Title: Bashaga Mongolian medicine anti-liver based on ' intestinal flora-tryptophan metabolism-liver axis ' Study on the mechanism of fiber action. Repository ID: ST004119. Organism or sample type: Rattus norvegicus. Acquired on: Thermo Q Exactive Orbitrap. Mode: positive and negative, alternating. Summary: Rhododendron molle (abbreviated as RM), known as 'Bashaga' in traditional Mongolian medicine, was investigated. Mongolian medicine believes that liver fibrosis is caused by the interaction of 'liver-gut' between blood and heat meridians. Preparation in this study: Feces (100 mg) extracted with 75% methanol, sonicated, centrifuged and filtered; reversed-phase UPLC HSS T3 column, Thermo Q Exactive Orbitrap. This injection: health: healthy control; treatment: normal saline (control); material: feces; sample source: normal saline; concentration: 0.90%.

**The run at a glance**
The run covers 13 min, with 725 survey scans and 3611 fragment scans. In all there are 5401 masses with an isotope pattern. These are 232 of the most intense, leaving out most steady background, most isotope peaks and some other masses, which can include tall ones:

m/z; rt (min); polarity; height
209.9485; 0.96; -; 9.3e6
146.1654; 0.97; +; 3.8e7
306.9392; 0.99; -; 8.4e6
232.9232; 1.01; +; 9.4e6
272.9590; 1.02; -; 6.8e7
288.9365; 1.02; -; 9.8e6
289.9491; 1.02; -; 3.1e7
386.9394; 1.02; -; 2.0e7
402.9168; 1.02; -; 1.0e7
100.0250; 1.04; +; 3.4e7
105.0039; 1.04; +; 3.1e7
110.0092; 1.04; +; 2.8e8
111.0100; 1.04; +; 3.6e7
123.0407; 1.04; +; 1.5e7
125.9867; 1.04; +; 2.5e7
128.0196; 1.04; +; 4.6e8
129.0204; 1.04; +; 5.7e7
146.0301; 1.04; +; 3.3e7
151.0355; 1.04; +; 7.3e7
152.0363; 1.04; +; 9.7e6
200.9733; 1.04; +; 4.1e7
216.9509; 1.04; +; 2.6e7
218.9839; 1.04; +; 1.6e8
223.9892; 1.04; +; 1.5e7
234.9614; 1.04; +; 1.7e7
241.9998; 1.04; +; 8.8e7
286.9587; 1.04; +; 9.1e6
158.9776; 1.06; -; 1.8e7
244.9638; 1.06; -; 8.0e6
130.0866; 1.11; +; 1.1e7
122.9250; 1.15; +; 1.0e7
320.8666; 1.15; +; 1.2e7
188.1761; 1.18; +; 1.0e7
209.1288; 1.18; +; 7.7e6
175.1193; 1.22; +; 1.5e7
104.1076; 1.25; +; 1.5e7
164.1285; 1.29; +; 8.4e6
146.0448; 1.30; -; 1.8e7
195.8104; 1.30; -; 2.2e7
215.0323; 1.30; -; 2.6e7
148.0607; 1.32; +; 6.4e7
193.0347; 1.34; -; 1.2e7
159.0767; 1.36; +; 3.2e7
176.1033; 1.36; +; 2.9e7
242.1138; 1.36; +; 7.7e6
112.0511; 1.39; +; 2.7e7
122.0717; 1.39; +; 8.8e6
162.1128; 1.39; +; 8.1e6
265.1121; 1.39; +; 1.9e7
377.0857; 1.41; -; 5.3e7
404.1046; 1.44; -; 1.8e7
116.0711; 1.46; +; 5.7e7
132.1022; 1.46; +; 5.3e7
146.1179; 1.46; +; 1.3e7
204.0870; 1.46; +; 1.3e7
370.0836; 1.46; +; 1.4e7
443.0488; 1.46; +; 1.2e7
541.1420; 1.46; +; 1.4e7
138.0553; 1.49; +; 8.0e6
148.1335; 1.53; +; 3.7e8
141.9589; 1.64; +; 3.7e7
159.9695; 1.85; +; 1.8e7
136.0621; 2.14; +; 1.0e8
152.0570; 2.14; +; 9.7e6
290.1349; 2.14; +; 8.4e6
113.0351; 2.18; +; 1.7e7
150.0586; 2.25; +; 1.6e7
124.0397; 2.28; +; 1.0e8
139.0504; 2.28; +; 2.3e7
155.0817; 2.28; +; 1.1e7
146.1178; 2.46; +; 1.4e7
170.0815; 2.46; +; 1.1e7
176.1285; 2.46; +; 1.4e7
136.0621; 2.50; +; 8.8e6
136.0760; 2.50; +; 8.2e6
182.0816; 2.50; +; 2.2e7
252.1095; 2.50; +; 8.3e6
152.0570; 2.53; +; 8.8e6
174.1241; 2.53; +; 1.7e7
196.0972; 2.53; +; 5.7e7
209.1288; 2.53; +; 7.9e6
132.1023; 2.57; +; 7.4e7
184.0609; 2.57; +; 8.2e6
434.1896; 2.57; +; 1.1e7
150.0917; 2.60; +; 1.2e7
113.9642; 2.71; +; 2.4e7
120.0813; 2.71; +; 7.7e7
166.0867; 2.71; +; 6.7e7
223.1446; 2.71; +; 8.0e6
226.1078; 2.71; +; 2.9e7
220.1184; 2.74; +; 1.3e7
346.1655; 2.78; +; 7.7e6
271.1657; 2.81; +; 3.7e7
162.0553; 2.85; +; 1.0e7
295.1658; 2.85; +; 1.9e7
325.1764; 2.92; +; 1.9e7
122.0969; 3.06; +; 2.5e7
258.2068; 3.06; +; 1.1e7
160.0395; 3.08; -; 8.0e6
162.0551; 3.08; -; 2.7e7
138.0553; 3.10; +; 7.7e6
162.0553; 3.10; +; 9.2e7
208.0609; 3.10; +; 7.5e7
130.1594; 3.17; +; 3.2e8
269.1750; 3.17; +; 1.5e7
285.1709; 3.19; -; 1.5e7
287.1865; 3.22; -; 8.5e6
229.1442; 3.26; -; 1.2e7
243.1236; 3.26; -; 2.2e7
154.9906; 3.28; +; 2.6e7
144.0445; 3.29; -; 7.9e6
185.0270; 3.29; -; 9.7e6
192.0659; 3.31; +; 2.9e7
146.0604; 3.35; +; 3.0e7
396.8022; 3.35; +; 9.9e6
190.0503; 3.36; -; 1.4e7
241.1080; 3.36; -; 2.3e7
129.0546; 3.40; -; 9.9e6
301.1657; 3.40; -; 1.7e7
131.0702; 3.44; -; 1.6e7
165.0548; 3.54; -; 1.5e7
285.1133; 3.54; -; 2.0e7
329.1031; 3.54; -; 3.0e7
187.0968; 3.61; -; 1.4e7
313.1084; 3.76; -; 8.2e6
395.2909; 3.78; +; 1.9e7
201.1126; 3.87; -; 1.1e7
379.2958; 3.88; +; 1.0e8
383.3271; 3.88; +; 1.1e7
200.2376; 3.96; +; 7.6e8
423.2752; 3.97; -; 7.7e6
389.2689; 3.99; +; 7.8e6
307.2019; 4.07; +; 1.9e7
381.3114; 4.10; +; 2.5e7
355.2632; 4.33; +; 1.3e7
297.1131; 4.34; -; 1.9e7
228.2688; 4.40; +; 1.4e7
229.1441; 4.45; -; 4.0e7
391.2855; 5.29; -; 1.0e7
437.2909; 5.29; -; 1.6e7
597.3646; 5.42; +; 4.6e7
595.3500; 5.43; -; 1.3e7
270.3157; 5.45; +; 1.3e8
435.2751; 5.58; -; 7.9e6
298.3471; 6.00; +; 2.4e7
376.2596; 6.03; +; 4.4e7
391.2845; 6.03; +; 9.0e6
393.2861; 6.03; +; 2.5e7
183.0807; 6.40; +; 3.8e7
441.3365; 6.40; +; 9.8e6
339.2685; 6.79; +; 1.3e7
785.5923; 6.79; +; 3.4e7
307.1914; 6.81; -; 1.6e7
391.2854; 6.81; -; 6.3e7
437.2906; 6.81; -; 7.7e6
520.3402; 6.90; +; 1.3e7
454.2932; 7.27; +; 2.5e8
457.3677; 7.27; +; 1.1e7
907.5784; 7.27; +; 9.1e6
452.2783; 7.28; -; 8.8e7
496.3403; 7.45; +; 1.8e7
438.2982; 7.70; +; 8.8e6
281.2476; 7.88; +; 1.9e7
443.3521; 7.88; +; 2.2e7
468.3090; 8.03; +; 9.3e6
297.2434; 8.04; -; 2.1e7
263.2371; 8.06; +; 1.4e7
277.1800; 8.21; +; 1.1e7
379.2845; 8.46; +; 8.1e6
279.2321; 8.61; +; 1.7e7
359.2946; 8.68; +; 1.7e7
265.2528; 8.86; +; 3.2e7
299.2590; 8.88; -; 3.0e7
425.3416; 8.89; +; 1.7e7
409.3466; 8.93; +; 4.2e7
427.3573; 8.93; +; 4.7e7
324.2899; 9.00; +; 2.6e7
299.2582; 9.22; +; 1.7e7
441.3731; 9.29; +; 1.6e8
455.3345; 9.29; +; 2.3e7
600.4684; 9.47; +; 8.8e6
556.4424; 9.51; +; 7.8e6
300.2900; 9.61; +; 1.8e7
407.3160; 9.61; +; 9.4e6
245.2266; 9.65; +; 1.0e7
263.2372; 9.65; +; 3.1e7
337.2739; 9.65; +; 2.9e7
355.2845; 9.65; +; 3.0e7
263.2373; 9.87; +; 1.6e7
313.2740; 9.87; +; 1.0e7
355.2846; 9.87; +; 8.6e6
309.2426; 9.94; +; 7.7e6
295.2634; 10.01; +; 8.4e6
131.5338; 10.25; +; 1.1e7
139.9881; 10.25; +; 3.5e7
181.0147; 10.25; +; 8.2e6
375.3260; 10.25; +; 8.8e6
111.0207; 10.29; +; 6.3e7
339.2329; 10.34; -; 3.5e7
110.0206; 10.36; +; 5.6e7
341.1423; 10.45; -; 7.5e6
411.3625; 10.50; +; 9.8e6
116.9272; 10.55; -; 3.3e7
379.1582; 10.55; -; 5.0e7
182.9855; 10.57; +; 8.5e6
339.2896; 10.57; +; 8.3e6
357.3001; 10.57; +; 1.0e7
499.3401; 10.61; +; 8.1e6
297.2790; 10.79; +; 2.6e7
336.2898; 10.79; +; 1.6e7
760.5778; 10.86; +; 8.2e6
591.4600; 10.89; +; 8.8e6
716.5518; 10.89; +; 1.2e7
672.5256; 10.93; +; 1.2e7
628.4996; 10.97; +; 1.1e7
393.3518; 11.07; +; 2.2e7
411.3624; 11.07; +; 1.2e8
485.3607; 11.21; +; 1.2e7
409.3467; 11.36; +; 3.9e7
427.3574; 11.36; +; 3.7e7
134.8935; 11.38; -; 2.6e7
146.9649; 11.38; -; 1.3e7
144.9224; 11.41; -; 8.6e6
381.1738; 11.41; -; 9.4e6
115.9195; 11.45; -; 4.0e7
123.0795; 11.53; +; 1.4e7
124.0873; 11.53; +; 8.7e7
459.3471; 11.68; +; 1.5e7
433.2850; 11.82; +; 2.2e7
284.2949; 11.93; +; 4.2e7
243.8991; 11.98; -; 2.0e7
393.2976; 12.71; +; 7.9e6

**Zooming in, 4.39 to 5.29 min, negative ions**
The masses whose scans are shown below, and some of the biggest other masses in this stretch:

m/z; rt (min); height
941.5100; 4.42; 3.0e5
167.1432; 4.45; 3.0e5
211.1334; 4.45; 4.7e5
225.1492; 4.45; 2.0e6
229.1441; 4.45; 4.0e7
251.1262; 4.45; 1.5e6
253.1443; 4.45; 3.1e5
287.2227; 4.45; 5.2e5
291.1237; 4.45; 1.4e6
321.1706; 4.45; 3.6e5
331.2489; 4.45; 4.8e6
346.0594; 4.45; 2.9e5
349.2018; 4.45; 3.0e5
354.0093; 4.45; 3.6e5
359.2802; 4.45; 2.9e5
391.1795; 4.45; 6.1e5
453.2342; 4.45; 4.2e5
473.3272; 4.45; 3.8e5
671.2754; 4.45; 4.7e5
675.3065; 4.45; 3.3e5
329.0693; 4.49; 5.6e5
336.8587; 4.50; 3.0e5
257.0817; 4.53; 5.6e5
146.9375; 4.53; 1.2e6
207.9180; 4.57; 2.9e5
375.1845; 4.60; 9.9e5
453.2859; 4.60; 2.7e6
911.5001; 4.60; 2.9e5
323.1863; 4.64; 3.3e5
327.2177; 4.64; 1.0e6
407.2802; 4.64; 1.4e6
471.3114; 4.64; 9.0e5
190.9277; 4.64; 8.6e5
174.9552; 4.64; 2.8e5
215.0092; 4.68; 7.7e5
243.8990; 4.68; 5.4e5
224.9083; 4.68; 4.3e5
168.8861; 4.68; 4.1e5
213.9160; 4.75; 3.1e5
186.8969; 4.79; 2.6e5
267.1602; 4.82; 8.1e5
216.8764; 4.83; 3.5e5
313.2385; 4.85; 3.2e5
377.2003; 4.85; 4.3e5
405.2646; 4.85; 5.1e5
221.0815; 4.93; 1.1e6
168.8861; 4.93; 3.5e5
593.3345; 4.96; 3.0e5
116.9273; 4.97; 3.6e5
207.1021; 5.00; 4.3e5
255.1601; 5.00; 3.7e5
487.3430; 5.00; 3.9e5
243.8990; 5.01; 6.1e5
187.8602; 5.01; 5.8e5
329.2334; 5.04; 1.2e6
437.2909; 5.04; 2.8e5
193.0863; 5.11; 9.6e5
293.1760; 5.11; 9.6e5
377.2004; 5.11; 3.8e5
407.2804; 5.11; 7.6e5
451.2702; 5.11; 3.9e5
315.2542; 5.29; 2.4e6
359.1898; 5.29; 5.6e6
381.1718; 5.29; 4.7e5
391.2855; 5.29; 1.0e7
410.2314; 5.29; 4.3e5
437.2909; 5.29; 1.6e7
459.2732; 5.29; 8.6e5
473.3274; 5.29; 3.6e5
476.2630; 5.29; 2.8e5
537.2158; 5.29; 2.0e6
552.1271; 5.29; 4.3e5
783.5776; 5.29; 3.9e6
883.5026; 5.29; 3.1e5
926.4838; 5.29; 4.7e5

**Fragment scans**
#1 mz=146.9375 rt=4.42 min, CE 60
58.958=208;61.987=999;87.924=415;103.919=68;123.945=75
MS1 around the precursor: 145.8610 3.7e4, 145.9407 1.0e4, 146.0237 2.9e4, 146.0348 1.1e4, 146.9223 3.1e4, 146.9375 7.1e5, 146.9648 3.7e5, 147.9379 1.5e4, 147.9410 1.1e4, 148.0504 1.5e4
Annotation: Reads as inorganic or metal-containing ion.

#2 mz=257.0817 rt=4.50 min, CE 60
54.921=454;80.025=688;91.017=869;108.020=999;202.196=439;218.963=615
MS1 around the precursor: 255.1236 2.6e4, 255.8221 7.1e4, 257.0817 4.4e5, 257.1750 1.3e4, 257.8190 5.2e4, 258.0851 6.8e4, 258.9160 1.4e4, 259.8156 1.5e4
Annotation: Likely formula C15H14O4 ([M-H]-, ion C15H13O4-). Much of the strong signal is not assigned to this ion.

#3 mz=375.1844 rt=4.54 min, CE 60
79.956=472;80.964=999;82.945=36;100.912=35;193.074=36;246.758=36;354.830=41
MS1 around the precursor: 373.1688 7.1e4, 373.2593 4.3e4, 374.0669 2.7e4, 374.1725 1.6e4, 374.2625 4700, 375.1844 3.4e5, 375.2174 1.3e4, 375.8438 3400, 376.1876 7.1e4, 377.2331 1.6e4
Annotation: Ion formula probably C18H31O6S-. This scan alone may not settle the call.

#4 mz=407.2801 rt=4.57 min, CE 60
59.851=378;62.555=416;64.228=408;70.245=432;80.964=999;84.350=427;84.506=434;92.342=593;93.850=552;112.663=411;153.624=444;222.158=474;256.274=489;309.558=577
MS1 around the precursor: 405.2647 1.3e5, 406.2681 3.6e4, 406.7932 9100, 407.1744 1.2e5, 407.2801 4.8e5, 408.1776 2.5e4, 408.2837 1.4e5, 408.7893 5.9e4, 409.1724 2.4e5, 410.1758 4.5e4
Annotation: Ion formula probably C24H39O5-. Much of the strong signal is not assigned to this ion.

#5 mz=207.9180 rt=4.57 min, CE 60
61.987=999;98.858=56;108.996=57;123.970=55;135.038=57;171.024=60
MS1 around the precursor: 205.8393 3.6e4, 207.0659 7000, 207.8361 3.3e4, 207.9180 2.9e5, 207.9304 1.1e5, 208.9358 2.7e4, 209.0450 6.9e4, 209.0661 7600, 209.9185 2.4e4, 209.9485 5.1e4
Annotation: Reads as inorganic or metal-containing ion.

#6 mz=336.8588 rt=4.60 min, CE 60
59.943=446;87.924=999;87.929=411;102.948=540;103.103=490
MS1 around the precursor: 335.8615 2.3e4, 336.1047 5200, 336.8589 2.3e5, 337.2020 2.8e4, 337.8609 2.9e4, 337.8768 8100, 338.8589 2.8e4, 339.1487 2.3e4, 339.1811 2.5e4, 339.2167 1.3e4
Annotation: Reads as inorganic or metal-containing ion.

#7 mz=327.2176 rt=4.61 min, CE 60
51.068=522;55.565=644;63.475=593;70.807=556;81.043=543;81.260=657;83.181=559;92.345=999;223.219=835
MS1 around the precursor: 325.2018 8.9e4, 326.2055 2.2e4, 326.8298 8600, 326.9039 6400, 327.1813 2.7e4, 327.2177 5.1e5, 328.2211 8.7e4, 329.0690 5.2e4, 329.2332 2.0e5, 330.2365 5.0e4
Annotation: Ion formula probably C18H31O5-. Much of the strong signal is not assigned to this ion.

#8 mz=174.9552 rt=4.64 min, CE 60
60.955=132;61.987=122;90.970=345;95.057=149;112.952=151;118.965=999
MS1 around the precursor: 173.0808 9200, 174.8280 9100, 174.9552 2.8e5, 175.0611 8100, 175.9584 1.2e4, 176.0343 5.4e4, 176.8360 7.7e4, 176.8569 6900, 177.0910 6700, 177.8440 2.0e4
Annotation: Reads as inorganic or metal-containing ion.

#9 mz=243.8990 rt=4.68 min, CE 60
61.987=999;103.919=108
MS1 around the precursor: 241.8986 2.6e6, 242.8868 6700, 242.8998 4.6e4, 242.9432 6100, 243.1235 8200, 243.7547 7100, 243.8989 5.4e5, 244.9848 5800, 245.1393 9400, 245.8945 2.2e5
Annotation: Reads as inorganic or metal-containing ion. This scan alone may not settle the call.

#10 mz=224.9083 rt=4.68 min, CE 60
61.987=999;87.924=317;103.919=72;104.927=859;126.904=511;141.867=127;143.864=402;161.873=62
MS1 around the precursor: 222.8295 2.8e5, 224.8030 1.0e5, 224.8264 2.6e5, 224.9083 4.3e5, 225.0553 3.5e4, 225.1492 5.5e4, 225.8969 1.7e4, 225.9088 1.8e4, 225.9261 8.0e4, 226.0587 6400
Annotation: Reads as inorganic or metal-containing ion. This scan alone may not settle the call. The spectrum may be mixed.

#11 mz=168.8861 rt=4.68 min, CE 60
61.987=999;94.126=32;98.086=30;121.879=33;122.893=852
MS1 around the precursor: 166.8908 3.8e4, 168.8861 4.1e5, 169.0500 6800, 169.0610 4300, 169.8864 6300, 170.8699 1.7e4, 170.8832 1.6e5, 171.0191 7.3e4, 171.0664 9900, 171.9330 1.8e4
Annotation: Reads as inorganic or metal-containing ion.

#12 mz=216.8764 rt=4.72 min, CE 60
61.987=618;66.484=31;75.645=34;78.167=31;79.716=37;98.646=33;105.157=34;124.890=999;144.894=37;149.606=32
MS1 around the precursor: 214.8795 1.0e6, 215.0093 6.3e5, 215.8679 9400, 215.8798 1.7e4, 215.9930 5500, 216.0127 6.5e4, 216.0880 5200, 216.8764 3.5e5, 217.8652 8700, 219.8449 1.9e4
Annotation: Reads as inorganic or metal-containing ion. This scan alone may not settle the call.

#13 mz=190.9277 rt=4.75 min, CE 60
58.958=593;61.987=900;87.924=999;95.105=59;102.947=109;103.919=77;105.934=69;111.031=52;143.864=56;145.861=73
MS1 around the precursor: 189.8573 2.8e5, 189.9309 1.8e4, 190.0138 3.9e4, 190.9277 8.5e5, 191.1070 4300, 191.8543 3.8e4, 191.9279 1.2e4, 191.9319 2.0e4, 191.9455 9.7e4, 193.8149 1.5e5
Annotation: Reads as inorganic or metal-containing ion.

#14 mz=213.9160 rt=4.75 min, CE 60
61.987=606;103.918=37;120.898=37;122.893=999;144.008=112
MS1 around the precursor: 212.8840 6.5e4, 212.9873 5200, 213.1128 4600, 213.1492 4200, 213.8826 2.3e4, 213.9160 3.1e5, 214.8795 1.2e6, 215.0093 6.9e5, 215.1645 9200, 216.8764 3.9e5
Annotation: Reads as inorganic or metal-containing ion.

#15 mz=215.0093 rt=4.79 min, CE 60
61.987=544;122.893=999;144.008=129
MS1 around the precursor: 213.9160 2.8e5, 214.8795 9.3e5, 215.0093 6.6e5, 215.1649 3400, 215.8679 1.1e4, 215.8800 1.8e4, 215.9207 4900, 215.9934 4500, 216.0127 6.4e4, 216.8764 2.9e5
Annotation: Reads as inorganic or metal-containing ion. The spectrum may be mixed.

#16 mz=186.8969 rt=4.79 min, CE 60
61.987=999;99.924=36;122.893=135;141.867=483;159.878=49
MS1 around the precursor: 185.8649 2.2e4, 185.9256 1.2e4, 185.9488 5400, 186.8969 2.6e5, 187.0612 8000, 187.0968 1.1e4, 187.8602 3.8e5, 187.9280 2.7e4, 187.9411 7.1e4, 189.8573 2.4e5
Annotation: Reads as inorganic or metal-containing ion.

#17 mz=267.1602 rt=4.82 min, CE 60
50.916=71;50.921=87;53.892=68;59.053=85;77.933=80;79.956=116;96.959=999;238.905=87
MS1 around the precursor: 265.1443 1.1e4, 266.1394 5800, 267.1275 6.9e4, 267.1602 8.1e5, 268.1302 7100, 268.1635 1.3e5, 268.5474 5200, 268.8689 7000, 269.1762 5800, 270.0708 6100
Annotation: Ion formula probably C15H23O4-. Much of the strong signal is not assigned to this ion.

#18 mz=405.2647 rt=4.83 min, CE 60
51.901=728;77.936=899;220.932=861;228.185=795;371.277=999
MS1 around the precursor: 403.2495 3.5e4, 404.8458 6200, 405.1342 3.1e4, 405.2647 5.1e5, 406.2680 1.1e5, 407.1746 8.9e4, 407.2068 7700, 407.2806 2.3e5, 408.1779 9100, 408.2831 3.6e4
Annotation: Ion formula probably C24H37O5-. Much of the strong signal is not assigned to this ion.

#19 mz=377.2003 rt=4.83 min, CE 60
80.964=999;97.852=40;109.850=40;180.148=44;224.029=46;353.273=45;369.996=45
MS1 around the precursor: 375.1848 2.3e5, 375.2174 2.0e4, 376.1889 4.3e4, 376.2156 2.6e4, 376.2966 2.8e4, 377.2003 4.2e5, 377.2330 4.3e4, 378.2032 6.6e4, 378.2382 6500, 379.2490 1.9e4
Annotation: Ion formula probably C18H33O6S-. This scan alone may not settle the call.

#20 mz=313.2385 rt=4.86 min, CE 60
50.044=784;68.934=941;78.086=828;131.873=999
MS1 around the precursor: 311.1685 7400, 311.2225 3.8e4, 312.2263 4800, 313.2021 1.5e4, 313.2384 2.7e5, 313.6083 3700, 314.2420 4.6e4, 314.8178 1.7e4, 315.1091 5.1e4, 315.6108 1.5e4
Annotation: The ion is C18H33O4-. Much of the strong signal is not assigned to this ion.

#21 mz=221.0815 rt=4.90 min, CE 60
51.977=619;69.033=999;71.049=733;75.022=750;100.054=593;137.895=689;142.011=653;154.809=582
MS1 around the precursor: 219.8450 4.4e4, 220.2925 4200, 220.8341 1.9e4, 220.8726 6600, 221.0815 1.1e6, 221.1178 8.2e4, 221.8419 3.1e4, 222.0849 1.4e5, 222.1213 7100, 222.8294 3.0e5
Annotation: Ion formula probably C12H13O4-. Much of the strong signal is not assigned to this ion.

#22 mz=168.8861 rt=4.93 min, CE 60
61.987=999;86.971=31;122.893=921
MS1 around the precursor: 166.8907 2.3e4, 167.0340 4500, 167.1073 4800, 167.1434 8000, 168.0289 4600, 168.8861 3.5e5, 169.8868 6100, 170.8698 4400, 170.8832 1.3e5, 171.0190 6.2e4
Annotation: Reads as inorganic or metal-containing ion. This scan alone may not settle the call.

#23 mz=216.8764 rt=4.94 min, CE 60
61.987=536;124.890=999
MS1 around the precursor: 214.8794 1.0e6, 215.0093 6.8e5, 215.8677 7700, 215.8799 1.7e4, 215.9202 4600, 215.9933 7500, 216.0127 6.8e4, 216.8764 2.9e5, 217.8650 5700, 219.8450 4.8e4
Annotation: Reads as inorganic or metal-containing ion. This scan alone may not settle the call.

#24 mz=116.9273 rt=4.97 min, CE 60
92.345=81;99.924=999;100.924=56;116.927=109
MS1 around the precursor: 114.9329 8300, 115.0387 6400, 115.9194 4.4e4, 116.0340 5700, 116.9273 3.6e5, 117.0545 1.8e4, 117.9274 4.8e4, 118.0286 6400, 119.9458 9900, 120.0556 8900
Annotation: Reads as inorganic or metal-containing ion. This scan alone may not settle the call.

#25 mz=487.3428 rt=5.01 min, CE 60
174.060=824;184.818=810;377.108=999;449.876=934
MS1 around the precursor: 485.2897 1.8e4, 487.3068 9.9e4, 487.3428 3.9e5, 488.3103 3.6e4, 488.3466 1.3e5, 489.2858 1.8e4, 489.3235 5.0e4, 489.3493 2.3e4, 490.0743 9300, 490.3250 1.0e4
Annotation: Ion formula probably C30H47O5-. Much of the strong signal is not assigned to this ion.

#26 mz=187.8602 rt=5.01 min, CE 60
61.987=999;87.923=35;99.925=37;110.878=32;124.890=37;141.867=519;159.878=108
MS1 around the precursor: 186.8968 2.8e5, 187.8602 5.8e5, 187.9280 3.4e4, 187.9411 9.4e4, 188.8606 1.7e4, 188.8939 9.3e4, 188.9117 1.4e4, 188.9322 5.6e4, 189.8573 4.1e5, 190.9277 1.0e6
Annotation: Reads as inorganic or metal-containing ion.

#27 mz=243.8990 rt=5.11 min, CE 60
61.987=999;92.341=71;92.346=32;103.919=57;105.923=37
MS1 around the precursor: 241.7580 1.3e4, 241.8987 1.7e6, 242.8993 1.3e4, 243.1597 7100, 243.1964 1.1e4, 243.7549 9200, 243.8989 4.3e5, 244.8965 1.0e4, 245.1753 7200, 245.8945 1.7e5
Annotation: Reads as inorganic or metal-containing ion.

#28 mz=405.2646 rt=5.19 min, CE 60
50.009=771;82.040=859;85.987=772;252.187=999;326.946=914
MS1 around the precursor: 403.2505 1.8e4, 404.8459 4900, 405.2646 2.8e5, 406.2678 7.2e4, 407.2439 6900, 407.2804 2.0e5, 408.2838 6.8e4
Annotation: Ion formula probably C24H37O5-. Much of the strong signal is not assigned to this ion.

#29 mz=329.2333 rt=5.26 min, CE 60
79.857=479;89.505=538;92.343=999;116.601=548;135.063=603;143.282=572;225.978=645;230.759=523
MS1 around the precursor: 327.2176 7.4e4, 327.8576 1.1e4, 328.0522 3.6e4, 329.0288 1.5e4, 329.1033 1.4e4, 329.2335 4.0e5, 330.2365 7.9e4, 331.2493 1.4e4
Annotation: Ion formula probably C18H33O5-. Much of the strong signal is not assigned to this ion.

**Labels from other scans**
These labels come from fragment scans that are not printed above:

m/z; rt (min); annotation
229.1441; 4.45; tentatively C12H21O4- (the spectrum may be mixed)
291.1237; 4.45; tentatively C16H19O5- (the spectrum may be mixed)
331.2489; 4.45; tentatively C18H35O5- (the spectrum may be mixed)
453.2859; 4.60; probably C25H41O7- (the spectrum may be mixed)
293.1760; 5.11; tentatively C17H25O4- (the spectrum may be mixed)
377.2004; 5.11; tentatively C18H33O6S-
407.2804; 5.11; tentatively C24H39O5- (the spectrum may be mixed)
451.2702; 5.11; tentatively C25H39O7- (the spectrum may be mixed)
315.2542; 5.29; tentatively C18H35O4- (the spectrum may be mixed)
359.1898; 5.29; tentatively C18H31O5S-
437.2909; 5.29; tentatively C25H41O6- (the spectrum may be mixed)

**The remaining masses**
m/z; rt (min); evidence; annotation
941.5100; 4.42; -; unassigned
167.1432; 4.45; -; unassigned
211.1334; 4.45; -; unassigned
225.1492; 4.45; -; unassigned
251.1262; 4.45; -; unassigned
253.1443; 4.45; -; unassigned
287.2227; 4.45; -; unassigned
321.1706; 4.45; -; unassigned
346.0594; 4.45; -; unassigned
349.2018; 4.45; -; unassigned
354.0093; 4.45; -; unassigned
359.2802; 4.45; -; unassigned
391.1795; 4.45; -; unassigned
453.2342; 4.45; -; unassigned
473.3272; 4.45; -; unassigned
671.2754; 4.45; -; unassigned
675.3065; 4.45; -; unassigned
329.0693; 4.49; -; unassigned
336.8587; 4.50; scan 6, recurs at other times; probably an inorganic or metal-containing ion (perhaps background, or a peak's tail)
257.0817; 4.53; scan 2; probably C15H14O4 [M-H]- (the spectrum may be mixed)
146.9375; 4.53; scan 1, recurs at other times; probably an inorganic or metal-containing ion (perhaps background, or a peak's tail)
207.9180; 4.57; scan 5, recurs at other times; probably an inorganic or metal-containing ion (perhaps background, or a peak's tail)
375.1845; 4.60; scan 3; tentatively C18H31O6S-
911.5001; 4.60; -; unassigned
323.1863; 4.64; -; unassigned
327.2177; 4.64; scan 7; tentatively C18H31O5- (the spectrum may be mixed)
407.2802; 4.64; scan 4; tentatively C24H39O5- (the spectrum may be mixed)
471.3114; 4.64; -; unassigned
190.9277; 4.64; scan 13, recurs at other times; probably an inorganic or metal-containing ion (perhaps background, or a peak's tail)
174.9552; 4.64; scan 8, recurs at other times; probably an inorganic or metal-containing ion (perhaps background, or a peak's tail)
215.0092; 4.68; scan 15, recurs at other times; probably an inorganic or metal-containing ion (perhaps background, or a peak's tail)
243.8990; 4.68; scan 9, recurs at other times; probably an inorganic or metal-containing ion (perhaps background, or a peak's tail)
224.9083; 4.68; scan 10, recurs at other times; probably an inorganic or metal-containing ion (perhaps background, or a peak's tail)
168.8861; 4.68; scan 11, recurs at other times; probably an inorganic or metal-containing ion (perhaps background, or a peak's tail)
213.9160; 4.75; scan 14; probably an inorganic or metal-containing ion
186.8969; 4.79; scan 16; probably an inorganic or metal-containing ion
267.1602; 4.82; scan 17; tentatively C15H23O4- (the spectrum may be mixed)
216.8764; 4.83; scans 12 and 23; probably an inorganic or metal-containing ion
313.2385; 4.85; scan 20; probably C18H33O4- (the spectrum may be mixed)
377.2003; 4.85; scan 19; tentatively C18H33O6S-
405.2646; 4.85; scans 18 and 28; tentatively C24H37O5- (the spectrum may be mixed)
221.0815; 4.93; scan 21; tentatively C12H13O4- (the spectrum may be mixed)
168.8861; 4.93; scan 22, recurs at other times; probably an inorganic or metal-containing ion (perhaps background, or a peak's tail)
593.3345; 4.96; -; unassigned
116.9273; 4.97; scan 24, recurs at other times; probably an inorganic or metal-containing ion (perhaps background, or a peak's tail)
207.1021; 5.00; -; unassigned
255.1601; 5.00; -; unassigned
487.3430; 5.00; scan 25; tentatively C30H47O5- (the spectrum may be mixed)
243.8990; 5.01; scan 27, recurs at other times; probably an inorganic or metal-containing ion (perhaps background, or a peak's tail)
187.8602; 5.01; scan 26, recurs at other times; probably an inorganic or metal-containing ion (perhaps background, or a peak's tail)
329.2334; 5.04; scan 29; tentatively C18H33O5- (the spectrum may be mixed)
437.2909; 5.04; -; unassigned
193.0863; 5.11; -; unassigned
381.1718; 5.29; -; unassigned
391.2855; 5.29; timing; probably [M-H]- of the molecule that gives 437.2909 (tentatively C24H40O4)
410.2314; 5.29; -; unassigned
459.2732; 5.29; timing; probably [M-H+HCOONa]- of the molecule that gives 437.2909 (tentatively C24H40O4)
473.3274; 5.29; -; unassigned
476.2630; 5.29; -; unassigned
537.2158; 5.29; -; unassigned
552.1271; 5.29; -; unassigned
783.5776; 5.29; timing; probably [2M-H]- of the molecule that gives 437.2909 (tentatively C24H40O4)
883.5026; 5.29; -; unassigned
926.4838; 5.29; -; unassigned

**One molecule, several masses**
- At 5.29 min, 4 masses probably come from one molecule, C24H40O4: 437.2909 [M+HCOO]-, 391.2855 [M-H]-, 459.2732 [M-H+HCOONa]- and 783.5776 [2M-H]-.